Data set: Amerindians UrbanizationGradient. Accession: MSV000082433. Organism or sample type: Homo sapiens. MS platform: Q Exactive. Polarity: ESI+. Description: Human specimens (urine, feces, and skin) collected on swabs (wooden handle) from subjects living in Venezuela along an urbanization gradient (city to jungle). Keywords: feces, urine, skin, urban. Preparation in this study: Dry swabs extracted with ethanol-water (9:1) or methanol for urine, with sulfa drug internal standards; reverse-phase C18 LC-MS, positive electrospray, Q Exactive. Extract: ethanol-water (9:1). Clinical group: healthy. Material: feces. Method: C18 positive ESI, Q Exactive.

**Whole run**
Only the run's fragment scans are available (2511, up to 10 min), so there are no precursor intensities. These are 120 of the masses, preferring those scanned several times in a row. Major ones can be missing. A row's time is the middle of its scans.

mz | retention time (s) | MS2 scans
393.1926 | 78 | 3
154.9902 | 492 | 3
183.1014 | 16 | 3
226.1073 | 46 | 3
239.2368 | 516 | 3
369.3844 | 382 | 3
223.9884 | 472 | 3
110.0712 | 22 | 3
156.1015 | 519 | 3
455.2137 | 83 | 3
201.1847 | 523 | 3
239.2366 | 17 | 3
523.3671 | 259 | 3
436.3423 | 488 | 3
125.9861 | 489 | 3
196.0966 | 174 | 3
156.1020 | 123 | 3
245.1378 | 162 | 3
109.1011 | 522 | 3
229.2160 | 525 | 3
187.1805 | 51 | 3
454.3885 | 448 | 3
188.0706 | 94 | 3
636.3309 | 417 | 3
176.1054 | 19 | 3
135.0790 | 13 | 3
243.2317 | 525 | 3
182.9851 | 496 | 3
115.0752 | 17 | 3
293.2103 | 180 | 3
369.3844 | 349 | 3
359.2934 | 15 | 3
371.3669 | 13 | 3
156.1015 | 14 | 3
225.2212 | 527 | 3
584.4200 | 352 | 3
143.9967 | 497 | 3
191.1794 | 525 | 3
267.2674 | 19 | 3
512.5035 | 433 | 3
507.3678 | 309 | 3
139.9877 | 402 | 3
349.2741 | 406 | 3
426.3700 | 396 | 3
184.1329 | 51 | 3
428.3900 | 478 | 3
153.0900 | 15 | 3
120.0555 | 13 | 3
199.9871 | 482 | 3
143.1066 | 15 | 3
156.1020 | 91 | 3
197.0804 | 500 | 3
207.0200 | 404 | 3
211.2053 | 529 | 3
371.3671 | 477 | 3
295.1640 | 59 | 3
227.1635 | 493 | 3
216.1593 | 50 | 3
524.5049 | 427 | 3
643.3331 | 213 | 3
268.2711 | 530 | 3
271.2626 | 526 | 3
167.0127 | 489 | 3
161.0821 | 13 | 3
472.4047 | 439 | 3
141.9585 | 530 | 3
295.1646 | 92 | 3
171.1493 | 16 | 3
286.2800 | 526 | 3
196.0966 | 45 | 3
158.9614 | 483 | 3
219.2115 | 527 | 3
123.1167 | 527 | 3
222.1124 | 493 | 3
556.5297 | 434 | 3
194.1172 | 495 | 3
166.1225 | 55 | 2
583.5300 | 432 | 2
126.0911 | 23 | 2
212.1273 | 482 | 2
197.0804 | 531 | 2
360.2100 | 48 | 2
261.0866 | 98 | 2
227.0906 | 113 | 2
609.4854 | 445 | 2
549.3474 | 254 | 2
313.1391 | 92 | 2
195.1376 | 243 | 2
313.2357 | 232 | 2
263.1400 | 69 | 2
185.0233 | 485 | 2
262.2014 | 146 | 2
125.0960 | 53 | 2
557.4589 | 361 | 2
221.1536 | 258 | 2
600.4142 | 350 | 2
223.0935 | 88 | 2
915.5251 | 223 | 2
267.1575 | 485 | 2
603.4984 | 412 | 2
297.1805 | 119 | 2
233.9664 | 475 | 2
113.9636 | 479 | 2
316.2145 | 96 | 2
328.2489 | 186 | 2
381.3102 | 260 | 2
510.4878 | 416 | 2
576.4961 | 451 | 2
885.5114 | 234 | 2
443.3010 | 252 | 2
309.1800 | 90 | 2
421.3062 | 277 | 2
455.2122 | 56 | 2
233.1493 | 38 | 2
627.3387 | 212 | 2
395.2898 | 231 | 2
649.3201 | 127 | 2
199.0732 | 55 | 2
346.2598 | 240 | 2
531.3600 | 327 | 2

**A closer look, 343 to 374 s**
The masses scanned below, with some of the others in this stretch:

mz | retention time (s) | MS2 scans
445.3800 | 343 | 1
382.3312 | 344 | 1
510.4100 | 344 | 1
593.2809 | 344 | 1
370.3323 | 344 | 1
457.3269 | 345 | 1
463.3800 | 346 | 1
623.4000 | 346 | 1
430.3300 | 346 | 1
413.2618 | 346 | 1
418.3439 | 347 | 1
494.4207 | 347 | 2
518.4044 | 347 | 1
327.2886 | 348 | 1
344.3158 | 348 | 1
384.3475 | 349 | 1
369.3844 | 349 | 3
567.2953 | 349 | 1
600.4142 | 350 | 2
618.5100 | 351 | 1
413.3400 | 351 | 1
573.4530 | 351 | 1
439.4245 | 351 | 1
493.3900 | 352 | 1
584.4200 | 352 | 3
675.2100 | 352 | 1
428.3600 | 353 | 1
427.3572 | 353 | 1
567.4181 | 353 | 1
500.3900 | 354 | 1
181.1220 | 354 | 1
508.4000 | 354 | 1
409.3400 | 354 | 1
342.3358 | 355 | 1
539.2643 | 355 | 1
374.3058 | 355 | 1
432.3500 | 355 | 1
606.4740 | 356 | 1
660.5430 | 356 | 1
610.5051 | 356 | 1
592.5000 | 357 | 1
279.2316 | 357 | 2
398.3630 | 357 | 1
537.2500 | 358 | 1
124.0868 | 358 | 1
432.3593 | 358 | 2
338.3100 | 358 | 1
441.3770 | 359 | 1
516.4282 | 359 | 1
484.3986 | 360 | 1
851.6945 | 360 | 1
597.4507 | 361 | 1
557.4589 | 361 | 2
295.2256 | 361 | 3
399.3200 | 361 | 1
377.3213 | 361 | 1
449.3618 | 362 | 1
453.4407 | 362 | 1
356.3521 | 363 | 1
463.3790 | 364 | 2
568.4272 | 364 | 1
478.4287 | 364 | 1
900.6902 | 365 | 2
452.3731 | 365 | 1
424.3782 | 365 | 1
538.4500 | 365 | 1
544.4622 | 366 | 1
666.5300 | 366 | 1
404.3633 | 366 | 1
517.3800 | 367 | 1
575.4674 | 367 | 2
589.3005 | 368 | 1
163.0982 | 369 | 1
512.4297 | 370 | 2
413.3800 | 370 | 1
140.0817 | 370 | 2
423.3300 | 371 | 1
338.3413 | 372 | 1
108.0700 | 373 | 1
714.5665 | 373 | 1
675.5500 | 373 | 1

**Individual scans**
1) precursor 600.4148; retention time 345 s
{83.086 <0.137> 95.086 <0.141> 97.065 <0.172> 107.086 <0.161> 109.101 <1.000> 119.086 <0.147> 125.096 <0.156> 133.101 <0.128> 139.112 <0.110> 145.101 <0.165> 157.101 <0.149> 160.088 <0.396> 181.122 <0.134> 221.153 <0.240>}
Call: By mass alone: 157.101 C12H13+, 145.101 C11H13+, 133.101 C10H13+, 119.086 C9H11+, 109.101 C8H13+, 107.086 C8H11+, 95.086 C7H11+, 83.086 C6H11+. No formula scored well. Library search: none.

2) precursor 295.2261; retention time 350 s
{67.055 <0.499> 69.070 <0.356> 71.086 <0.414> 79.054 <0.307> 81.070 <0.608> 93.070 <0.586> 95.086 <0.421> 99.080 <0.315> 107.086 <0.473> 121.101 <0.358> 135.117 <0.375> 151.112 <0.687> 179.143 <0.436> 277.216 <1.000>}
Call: Ion formula C18H31O3+; adduct and structure open. Confidence 1.00. Likely class: Fatty Acyls.
Assigned peaks: m/z 67.055 C5H7+; m/z 69.070 C5H9+; m/z 71.086 C5H11+; m/z 79.054 C6H7+; m/z 81.070 C6H9+; m/z 93.070 C7H9+; m/z 95.086 C7H11+; m/z 99.080 C6H11O+; m/z 107.086 C8H11+; m/z 151.112 C10H15O+; m/z 179.143 C12H19O+; m/z 277.216 C18H29O2+

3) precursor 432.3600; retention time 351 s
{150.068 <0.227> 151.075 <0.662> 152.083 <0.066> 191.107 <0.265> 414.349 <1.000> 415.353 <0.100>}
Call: Neutral losses: H2O to 414.349. Candidate ion formulas, none certain: C26H46N3O2+, score 0.54. The first would be C26H45N3O2 as [M+H]+. Assuming C26H46N3O2+: assigned product ions: 414.349 C26H44N3O+, 191.107 C12H15O2+, 151.075 C9H11O2+. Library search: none.

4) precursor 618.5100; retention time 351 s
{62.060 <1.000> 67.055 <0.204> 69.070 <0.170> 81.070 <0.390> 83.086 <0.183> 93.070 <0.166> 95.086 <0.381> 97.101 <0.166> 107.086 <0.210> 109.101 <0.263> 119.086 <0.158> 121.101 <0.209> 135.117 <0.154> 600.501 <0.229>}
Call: Ion formula C38H68NO5+; adduct and structure open. Confidence 0.91.
Assigned peaks: m/z 62.060 C2H8NO+; m/z 67.055 C5H7+; m/z 69.070 C5H9+; m/z 81.070 C6H9+; m/z 83.086 C6H11+; m/z 93.070 C7H9+; m/z 95.086 C7H11+; m/z 97.101 C7H13+; m/z 107.086 C8H11+; m/z 109.101 C8H13+; m/z 119.086 C9H11+; m/z 600.501 C38H66NO4+

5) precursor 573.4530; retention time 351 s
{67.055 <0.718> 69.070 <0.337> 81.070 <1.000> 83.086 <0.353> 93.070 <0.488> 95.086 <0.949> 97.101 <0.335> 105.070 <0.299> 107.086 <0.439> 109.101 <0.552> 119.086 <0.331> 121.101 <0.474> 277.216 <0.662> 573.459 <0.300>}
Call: Level 3: related to the [M+H]+ ion of 4,5,9,9,13,20,20-heptamethyl-24-oxahexacyclo[17.3.2.0<1,18>.0<4,17>.0<5,14>.0< 8,13>]tetracos-10-yl acetate, CC(=O)OC1CCC2(C)C(CCC3(C)C2CCC2C4C5OCC4(CCC5(C)C)CCC23C)C1(C)C, with +C4H8O2 (+88.0524 Da). That gives C36H60O5 ([M+H]+). The scaffold is a hypothesis.
Assigned peaks: m/z 67.055 C5H7+; m/z 69.070 C5H9+; m/z 81.070 C6H9+; m/z 83.086 C6H11+; m/z 93.070 C7H9+; m/z 95.086 C7H11+; m/z 97.101 C7H13+; m/z 105.070 C8H9+; m/z 107.086 C8H11+; m/z 109.101 C8H13+; m/z 119.086 C9H11+; m/z 277.216 C18H29O2+

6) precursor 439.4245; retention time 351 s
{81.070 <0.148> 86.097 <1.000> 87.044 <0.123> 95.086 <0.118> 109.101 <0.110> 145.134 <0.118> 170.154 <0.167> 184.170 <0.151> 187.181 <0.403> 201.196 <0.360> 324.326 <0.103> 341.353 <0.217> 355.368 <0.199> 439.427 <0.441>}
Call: Likely formula C27H54N2O2 ([M+H]+, ion C27H55N2O2+). Confidence 0.88. Likely class: Fatty Acyls. This scan alone may not settle the call.
Assigned peaks: m/z 81.070 C6H9+; m/z 86.097 C5H12N+; m/z 87.044 C4H7O2+; m/z 95.086 C7H11+; m/z 109.101 C8H13+; m/z 145.134 C7H17N2O+; m/z 170.154 C10H20NO+; m/z 184.170 C11H22NO+; m/z 187.181 C10H23N2O+; m/z 201.196 C11H25N2O+; m/z 324.326 C21H42NO+; m/z 341.353 C21H45N2O+; m/z 355.368 C22H47N2O+; m/z 439.427 C27H55N2O2+ (precursor)
Candidates for C27H54N2O2 [M+H]+, with the chance of each: CCCCCCCCCCCCCCCCCC(=O)NCCCCCNC(=O)CCC (in silico) (16%); none of these (84%)

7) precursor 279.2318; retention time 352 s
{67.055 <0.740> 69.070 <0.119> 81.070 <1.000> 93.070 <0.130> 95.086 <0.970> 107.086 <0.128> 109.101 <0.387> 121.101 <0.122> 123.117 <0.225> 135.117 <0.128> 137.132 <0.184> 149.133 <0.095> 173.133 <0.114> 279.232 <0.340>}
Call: Ion formula C18H31O2+; adduct and structure open. Confidence 1.00. Likely class: Fatty Acyls.
Assigned peaks: m/z 67.055 C5H7+; m/z 69.070 C5H9+; m/z 81.070 C6H9+; m/z 93.070 C7H9+; m/z 95.086 C7H11+; m/z 107.086 C8H11+; m/z 109.101 C8H13+; m/z 123.117 C9H15+; m/z 137.132 C10H17+; m/z 149.133 C11H17+; m/z 279.232 C18H31O2+ (precursor)

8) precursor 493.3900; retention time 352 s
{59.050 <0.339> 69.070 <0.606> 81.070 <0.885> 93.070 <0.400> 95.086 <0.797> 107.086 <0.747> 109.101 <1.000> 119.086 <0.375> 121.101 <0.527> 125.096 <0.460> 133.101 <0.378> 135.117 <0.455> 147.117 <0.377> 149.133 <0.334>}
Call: Likely formula C30H52O5 ([M+H]+, ion C30H53O5+). Confidence 0.92. Likely class: Prenol lipids.
Assigned peaks: m/z 59.050 C3H7O+; m/z 69.070 C5H9+; m/z 81.070 C6H9+; m/z 93.070 C7H9+; m/z 95.086 C7H11+; m/z 107.086 C8H11+; m/z 109.101 C8H13+; m/z 119.086 C9H11+; m/z 125.096 C8H13O+; m/z 133.101 C10H13+; m/z 147.117 C11H15+; m/z 149.133 C11H17+

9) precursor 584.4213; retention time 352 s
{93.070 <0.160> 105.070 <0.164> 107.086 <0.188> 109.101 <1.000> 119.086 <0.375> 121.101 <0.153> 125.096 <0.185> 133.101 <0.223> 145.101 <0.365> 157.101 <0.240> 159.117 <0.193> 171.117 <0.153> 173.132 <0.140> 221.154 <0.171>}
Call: By mass alone: 173.132 C13H17+, 171.117 C13H15+, 159.117 C12H15+, 157.101 C12H13+, 145.101 C11H13+, 133.101 C10H13+, 119.086 C9H11+, 109.101 C8H13+, 107.086 C8H11+, 105.070 C8H9+, 93.070 C7H9+. No formula scored well. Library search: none.

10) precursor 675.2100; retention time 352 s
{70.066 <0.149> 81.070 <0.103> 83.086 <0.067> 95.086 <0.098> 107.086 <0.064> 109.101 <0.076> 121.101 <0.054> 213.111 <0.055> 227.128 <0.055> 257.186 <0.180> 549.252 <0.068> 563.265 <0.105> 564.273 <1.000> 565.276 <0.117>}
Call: By mass alone: 109.101 C8H13+, 107.086 C8H11+, 95.086 C7H11+, 83.086 C6H11+, 81.070 C6H9+, 70.066 C4H8N+. No formula scored well. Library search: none.

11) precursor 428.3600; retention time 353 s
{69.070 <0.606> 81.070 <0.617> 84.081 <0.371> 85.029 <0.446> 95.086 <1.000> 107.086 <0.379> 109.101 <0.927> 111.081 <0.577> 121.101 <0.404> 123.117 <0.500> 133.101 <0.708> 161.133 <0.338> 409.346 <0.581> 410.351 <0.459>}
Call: Neutral losses: H2O to 410.351. By mass alone: 161.133 C12H17+, 133.101 C10H13+, 123.117 C9H15+, 109.101 C8H13+, 107.086 C8H11+, 95.086 C7H11+, 85.029 C4H5O2+, 84.081 C5H10N+, 81.070 C6H9+, 69.070 C5H9+. Possible markers: 84.081 (lysine or pipecolate immonium). Candidate ion formulas, none certain: C27H46N3O+, score 0.15. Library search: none.

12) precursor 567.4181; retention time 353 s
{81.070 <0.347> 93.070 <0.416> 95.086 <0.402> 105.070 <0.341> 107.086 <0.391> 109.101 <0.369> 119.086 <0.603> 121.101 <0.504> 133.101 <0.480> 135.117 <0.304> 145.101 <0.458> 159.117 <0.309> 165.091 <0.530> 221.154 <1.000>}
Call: Ion formula C40H55O2+; adduct and structure open. Confidence 0.93. Likely class: Prenol lipids.
Assigned peaks: m/z 81.070 C6H9+; m/z 93.070 C7H9+; m/z 95.086 C7H11+; m/z 105.070 C8H9+; m/z 107.086 C8H11+; m/z 109.101 C8H13+; m/z 119.086 C9H11+; m/z 133.101 C10H13+; m/z 145.101 C11H13+; m/z 159.117 C12H15+; m/z 165.091 C10H13O2+; m/z 221.154 C14H21O2+

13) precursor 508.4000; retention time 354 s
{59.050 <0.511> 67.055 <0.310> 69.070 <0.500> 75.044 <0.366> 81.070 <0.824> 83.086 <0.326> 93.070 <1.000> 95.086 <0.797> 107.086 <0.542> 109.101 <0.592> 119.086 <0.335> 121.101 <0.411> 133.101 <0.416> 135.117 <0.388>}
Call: Ion formula C30H54NO5+; adduct and structure open. Confidence 0.93.
Assigned peaks: m/z 59.050 C3H7O+; m/z 67.055 C5H7+; m/z 69.070 C5H9+; m/z 75.044 C3H7O2+; m/z 81.070 C6H9+; m/z 83.086 C6H11+; m/z 93.070 C7H9+; m/z 95.086 C7H11+; m/z 107.086 C8H11+; m/z 109.101 C8H13+; m/z 119.086 C9H11+; m/z 133.101 C10H13+

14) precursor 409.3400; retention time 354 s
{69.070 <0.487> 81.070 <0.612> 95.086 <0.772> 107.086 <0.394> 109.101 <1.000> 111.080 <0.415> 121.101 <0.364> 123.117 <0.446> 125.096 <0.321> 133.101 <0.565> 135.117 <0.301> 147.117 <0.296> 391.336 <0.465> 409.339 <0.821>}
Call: Tentative composition C24H45N2O3+. Confidence 0.55.
Assigned peaks: m/z 69.070 C5H9+; m/z 81.070 C6H9+; m/z 95.086 C7H11+; m/z 107.086 C8H11+; m/z 109.101 C8H13+; m/z 111.080 C7H11O+; m/z 123.117 C9H15+; m/z 125.096 C8H13O+; m/z 133.101 C10H13+; m/z 147.117 C11H15+; m/z 409.339 C24H45N2O3+ (precursor)

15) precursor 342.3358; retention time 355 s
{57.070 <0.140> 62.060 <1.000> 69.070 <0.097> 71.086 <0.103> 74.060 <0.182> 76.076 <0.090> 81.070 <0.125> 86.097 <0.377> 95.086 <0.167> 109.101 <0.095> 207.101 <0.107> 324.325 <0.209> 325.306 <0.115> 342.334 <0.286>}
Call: NAE 19:0, C21H43NO2, [M+H]+; N-acylethanolamine by its class-specific fragments. Branching and the place of the chain on the backbone are not determined.
Assigned peaks: m/z 57.070 C4H9+; m/z 62.060 C2H8NO+; m/z 69.070 C5H9+; m/z 71.086 C5H11+; m/z 74.060 C3H8NO+; m/z 76.076 C3H10NO+; m/z 81.070 C6H9+; m/z 95.086 C7H11+; m/z 109.101 C8H13+; m/z 324.325 C21H42NO+; m/z 342.334 C21H44NO2+ (precursor)

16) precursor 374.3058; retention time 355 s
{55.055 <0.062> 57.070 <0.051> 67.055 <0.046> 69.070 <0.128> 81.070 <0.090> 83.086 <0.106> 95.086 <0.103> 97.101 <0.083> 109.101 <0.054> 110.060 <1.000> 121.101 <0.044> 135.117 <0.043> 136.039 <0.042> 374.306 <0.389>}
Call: Ion formula C24H40NO2+; adduct and structure open. Confidence 1.00.
Assigned peaks: m/z 55.055 C4H7+; m/z 57.070 C4H9+; m/z 67.055 C5H7+; m/z 69.070 C5H9+; m/z 81.070 C6H9+; m/z 83.086 C6H11+; m/z 95.086 C7H11+; m/z 97.101 C7H13+; m/z 109.101 C8H13+; m/z 110.060 C6H8NO+; m/z 136.039 C7H6NO2+; m/z 374.306 C24H40NO2+ (precursor)

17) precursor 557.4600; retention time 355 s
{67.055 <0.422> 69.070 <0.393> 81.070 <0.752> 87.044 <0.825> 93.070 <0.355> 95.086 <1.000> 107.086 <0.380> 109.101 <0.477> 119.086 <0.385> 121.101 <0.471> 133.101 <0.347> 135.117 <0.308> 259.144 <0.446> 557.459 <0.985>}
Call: Tentative composition C36H61O4+. This scan alone may not settle the call. Confidence 0.68.
Assigned peaks: m/z 67.055 C5H7+; m/z 69.070 C5H9+; m/z 81.070 C6H9+; m/z 87.044 C4H7O2+; m/z 93.070 C7H9+; m/z 95.086 C7H11+; m/z 107.086 C8H11+; m/z 109.101 C8H13+; m/z 119.086 C9H11+; m/z 133.101 C10H13+; m/z 557.459 C36H61O4+ (precursor)

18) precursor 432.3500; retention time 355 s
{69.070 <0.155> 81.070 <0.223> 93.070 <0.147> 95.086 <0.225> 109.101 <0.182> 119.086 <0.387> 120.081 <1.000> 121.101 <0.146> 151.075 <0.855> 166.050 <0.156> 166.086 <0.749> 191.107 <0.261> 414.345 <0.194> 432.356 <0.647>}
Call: Level 2: C27H45NO3 | [M+H]+ | CCCCCCCCCCCCCCCCCC(=O)NC(Cc1ccccc1)C(=O)O Chain, branch and double-bond positions are not determined.
Assigned peaks: m/z 69.070 C5H9+; m/z 81.070 C6H9+; m/z 93.070 C7H9+; m/z 95.086 C7H11+; m/z 109.101 C8H13+; m/z 119.086 C9H11+; m/z 120.081 C8H10N+; m/z 151.075 C9H11O2+; m/z 166.050 C8H8NO3+; m/z 166.086 C9H12NO2+; m/z 191.107 C12H15O2+

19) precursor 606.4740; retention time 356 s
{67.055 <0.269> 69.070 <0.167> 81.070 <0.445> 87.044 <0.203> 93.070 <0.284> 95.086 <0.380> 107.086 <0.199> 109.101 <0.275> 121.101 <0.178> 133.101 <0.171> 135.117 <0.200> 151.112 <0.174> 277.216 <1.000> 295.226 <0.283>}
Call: C36H64NO6+ fits the precursor's mass; [M+NH4]+ of C36H60O6. Structure not assigned.
Assigned peaks: m/z 67.055 C5H7+; m/z 69.070 C5H9+; m/z 81.070 C6H9+; m/z 87.044 C4H7O2+; m/z 93.070 C7H9+; m/z 95.086 C7H11+; m/z 107.086 C8H11+; m/z 109.101 C8H13+; m/z 133.101 C10H13+; m/z 151.112 C10H15O+; m/z 277.216 C18H29O2+; m/z 295.226 C18H31O3+

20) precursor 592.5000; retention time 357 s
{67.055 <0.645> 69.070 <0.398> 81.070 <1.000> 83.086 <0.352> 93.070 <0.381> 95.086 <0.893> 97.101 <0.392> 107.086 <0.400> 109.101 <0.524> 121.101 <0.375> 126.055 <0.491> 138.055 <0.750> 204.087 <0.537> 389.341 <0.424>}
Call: By mass alone: 109.101 C8H13+, 107.086 C8H11+, 97.101 C7H13+, 95.086 C7H11+, 93.070 C7H9+, 83.086 C6H11+, 81.070 C6H9+, 69.070 C5H9+, 67.055 C5H7+. No formula scored well. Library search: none.

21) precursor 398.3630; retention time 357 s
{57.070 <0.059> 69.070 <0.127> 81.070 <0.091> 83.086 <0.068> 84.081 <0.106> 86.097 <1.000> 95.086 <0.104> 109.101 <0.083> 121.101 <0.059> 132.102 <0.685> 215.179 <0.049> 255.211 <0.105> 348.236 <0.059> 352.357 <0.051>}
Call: Level 3: C24H47NO3 | [M+H]+ | CCCCCCCCCCCCCCCCCC(=O)NC(CC(C)C)C(=O)O or isomer The spectrum does not place double bonds or branches.
Assigned peaks: m/z 81.070 C6H9+; m/z 83.086 C6H11+; m/z 86.097 C5H12N+; m/z 95.086 C7H11+; m/z 109.101 C8H13+; m/z 132.102 C6H14NO2+

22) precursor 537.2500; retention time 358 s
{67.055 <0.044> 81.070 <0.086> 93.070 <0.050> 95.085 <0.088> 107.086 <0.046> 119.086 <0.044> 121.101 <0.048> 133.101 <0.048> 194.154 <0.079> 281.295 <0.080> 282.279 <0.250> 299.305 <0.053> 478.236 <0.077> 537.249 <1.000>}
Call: By mass alone: 133.101 C10H13+, 119.086 C9H11+, 107.086 C8H11+, 95.085 C7H11+, 93.070 C7H9+, 81.070 C6H9+, 67.055 C5H7+. No formula scored well. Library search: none.

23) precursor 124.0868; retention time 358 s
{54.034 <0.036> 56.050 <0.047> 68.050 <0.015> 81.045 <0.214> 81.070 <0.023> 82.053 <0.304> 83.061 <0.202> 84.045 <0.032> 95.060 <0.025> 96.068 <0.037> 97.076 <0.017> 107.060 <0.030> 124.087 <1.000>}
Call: Ion formula C6H10N3+; adduct and structure open. Confidence 1.00.
Assigned peaks: m/z 54.034 C3H4N+; m/z 56.050 C3H6N+; m/z 68.050 C4H6N+; m/z 81.045 C4H5N2+; m/z 83.061 C4H7N2+; m/z 95.060 C5H7N2+; m/z 97.076 C5H9N2+; m/z 107.060 C6H7N2+; m/z 124.087 C6H10N3+ (precursor)

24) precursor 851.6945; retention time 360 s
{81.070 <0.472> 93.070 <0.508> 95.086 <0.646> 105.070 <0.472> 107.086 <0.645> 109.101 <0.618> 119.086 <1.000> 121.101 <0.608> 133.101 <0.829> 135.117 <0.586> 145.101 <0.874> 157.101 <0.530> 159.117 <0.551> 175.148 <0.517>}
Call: Tentative composition C56H92NaO4+. Another ion of the same compound would help confirm this. Confidence 0.78.
Assigned peaks: m/z 81.070 C6H9+; m/z 93.070 C7H9+; m/z 95.086 C7H11+; m/z 105.070 C8H9+; m/z 107.086 C8H11+; m/z 109.101 C8H13+; m/z 119.086 C9H11+; m/z 133.101 C10H13+; m/z 145.101 C11H13+; m/z 157.101 C12H13+; m/z 159.117 C12H15+; m/z 175.148 C13H19+

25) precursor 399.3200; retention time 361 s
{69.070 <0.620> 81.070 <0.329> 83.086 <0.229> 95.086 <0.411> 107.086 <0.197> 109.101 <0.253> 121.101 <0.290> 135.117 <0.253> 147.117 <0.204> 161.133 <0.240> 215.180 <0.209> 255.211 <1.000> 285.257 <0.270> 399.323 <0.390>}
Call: By mass alone: 161.133 C12H17+, 147.117 C11H15+, 109.101 C8H13+, 107.086 C8H11+, 95.086 C7H11+, 83.086 C6H11+, 81.070 C6H9+, 69.070 C5H9+. Candidate ion formulas, none certain: C22H43N2O4+, score 0.36. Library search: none.

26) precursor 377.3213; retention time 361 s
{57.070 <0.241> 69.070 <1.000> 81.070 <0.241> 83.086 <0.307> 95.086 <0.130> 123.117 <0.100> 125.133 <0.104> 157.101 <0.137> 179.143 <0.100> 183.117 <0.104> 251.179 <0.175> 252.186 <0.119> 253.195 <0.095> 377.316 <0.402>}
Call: Ion formula C28H41+; adduct and structure open. Confidence 1.00. Likely class: Steroids and steroid derivatives.
Assigned peaks: m/z 57.070 C4H9+; m/z 69.070 C5H9+; m/z 81.070 C6H9+; m/z 83.086 C6H11+; m/z 95.086 C7H11+; m/z 123.117 C9H15+; m/z 125.133 C9H17+; m/z 157.101 C12H13+; m/z 183.117 C14H15+; m/z 251.179 C19H23+; m/z 252.186 C19H24+•; m/z 253.195 C19H25+; m/z 377.316 C28H41+ (precursor)

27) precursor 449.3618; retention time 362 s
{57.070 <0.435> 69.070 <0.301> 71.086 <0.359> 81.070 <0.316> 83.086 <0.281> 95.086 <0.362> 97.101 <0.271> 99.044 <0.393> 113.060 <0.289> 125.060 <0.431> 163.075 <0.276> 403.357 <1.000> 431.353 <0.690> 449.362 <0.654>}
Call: Ion formula C28H49O4+; adduct and structure open. Confidence 0.94.
Assigned peaks: m/z 57.070 C4H9+; m/z 69.070 C5H9+; m/z 71.086 C5H11+; m/z 81.070 C6H9+; m/z 83.086 C6H11+; m/z 95.086 C7H11+; m/z 97.101 C7H13+; m/z 99.044 C5H7O2+; m/z 113.060 C6H9O2+; m/z 125.060 C7H9O2+; m/z 163.075 C10H11O2+; m/z 403.357 C27H47O2+; m/z 431.353 C28H47O3+; m/z 449.362 C28H49O4+ (precursor)

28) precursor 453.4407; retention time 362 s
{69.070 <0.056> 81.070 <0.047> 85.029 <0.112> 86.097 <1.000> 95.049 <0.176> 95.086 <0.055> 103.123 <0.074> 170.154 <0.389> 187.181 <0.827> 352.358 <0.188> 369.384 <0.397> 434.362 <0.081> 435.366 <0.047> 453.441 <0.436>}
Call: Likely formula C28H56N2O2 ([M+H]+, ion C28H57N2O2+). Confidence 0.99. Likely class: Fatty Acyls.
Assigned peaks: m/z 69.070 C5H9+; m/z 81.070 C6H9+; m/z 85.029 C4H5O2+; m/z 86.097 C5H12N+; m/z 95.049 C6H7O+; m/z 95.086 C7H11+; m/z 103.123 C5H15N2+; m/z 170.154 C10H20NO+; m/z 187.181 C10H23N2O+; m/z 352.358 C23H46NO+; m/z 369.384 C23H49N2O+; m/z 453.441 C28H57N2O2+ (precursor)

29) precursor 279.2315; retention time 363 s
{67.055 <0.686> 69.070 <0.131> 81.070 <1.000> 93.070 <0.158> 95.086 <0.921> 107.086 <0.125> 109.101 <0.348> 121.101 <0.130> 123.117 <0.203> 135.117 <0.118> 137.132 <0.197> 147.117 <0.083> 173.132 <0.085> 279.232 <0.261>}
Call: Ion formula C18H31O2+; adduct and structure open. Confidence 1.00. Likely class: Fatty Acyls.
Assigned peaks: m/z 67.055 C5H7+; m/z 69.070 C5H9+; m/z 81.070 C6H9+; m/z 93.070 C7H9+; m/z 95.086 C7H11+; m/z 107.086 C8H11+; m/z 109.101 C8H13+; m/z 123.117 C9H15+; m/z 137.132 C10H17+; m/z 147.117 C11H15+; m/z 279.232 C18H31O2+ (precursor)

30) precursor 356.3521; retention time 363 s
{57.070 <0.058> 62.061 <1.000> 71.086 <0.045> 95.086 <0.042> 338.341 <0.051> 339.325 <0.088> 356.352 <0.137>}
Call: Fragments are those of a N-acylethanolamine. Mass fits NAE 20:0, C22H45NO2, as [M+H]+. Branching and the place of the chain on the backbone are not determined.
Assigned peaks: m/z 57.070 C4H9+; m/z 62.061 C2H8NO+; m/z 71.086 C5H11+; m/z 95.086 C7H11+; m/z 338.341 C22H44NO+; m/z 339.325 C22H43O2+; m/z 356.352 C22H46NO2+ (precursor)

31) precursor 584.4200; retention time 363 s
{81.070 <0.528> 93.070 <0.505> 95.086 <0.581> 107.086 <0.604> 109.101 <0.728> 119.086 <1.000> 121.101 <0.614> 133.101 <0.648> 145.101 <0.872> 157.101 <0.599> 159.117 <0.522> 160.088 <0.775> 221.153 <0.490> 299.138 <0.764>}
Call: By mass alone: 159.117 C12H15+, 157.101 C12H13+, 145.101 C11H13+, 133.101 C10H13+, 119.086 C9H11+, 109.101 C8H13+, 107.086 C8H11+, 95.086 C7H11+, 93.070 C7H9+, 81.070 C6H9+. No formula scored well. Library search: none.

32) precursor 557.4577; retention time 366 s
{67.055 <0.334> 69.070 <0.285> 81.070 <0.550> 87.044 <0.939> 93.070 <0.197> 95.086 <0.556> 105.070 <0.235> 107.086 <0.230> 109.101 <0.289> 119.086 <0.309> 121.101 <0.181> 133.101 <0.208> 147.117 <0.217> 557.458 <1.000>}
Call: Ion formula C36H61O4+; adduct and structure open. Confidence 1.00. Likely class: Fatty Acyls.
Assigned peaks: m/z 67.055 C5H7+; m/z 69.070 C5H9+; m/z 81.070 C6H9+; m/z 87.044 C4H7O2+; m/z 93.070 C7H9+; m/z 95.086 C7H11+; m/z 105.070 C8H9+; m/z 107.086 C8H11+; m/z 109.101 C8H13+; m/z 119.086 C9H11+; m/z 133.101 C10H13+; m/z 147.117 C11H15+; m/z 557.458 C36H61O4+ (precursor)

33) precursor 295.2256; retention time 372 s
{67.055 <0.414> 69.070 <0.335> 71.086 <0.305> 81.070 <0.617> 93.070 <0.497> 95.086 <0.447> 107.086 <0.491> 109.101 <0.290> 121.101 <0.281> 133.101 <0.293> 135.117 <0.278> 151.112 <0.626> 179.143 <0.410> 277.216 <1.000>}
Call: Likely formula C18H30O3 ([M+H]+, ion C18H31O3+). Confidence 0.97. Likely class: Fatty Acyls.
Assigned peaks: m/z 67.055 C5H7+; m/z 69.070 C5H9+; m/z 71.086 C5H11+; m/z 81.070 C6H9+; m/z 93.070 C7H9+; m/z 95.086 C7H11+; m/z 107.086 C8H11+; m/z 109.101 C8H13+; m/z 133.101 C10H13+; m/z 151.112 C10H15O+; m/z 179.143 C12H19O+; m/z 277.216 C18H29O2+

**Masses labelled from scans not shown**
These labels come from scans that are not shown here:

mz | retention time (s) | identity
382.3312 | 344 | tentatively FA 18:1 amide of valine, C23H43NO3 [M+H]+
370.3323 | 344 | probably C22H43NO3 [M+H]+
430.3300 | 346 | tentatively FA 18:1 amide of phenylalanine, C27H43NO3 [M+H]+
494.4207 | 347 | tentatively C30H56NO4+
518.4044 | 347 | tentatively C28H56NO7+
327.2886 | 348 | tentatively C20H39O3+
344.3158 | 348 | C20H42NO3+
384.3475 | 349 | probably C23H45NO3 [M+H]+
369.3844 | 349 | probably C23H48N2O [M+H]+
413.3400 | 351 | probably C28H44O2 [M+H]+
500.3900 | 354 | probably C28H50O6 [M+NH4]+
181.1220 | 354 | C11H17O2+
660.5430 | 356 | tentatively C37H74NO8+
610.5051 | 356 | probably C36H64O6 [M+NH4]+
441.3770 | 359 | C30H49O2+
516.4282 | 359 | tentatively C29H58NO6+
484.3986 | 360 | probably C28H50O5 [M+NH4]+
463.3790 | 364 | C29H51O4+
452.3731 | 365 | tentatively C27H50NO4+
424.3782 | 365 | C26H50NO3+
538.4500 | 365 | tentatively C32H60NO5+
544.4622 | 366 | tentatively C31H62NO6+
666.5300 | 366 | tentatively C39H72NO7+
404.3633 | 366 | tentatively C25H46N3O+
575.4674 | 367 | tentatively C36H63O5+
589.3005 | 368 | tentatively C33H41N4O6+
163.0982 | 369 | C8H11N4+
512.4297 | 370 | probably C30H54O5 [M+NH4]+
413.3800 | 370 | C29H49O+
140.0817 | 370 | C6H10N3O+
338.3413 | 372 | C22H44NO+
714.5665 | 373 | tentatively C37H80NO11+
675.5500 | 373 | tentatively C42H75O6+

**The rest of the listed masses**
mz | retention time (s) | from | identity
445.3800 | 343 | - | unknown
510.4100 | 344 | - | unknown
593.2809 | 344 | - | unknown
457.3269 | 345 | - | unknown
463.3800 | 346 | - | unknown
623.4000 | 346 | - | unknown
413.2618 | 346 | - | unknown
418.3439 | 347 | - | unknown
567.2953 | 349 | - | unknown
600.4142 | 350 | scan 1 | unknown
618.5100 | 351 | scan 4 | C38H68NO5+
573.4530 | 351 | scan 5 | probably C36H60O5 [M+H]+
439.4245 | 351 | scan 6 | probably C27H54N2O2 [M+H]+
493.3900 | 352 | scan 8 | probably C30H52O5 [M+H]+
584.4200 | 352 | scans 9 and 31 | unknown
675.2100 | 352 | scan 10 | unknown
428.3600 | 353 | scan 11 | unknown
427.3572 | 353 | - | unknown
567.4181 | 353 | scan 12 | C40H55O2+
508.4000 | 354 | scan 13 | C30H54NO5+
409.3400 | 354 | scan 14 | tentatively C24H45N2O3+
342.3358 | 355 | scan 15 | NAE 19:0, C21H43NO2 [M+H]+
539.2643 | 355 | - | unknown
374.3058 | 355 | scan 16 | C24H40NO2+
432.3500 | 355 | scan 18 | putatively CCCCCCCCCCCCCCCCCC(=O)NC(Cc1ccccc1)C(=O)O or an isomer, C27H45NO3 [M+H]+
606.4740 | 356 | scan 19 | probably C36H60O6 [M+NH4]+
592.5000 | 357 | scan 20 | unknown
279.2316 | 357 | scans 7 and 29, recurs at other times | C18H31O2+ (perhaps background, or a peak's tail)
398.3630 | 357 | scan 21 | tentatively CCCCCCCCCCCCCCCCCC(=O)NC(CC(C)C)C(=O)O or an isomer, C24H47NO3 [M+H]+
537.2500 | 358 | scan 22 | unknown
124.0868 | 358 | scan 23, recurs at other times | C6H10N3+ (perhaps background, or a peak's tail)
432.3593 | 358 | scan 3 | unknown
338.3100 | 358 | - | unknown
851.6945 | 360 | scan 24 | tentatively C56H92NaO4+
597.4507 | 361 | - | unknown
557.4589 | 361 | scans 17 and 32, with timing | probably [M+H-2H2O]+ of the molecule that gives 610.5051 (C36H64O6)
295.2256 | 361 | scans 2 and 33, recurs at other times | probably C18H30O3 [M+H]+ (perhaps background, or a peak's tail)
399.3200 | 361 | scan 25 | unknown
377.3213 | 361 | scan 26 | C28H41+
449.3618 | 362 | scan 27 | C28H49O4+
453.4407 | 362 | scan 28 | probably C28H56N2O2 [M+H]+
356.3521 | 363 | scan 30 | NAE 20:0, C22H45NO2 [M+H]+
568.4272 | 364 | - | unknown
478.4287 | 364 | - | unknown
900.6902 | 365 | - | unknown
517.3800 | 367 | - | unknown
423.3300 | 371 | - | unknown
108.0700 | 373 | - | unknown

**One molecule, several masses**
- At 356 s, 2 masses probably come from one molecule, C36H64O6: 610.5051 [M+NH4]+ and 557.4589 [M+H-2H2O]+.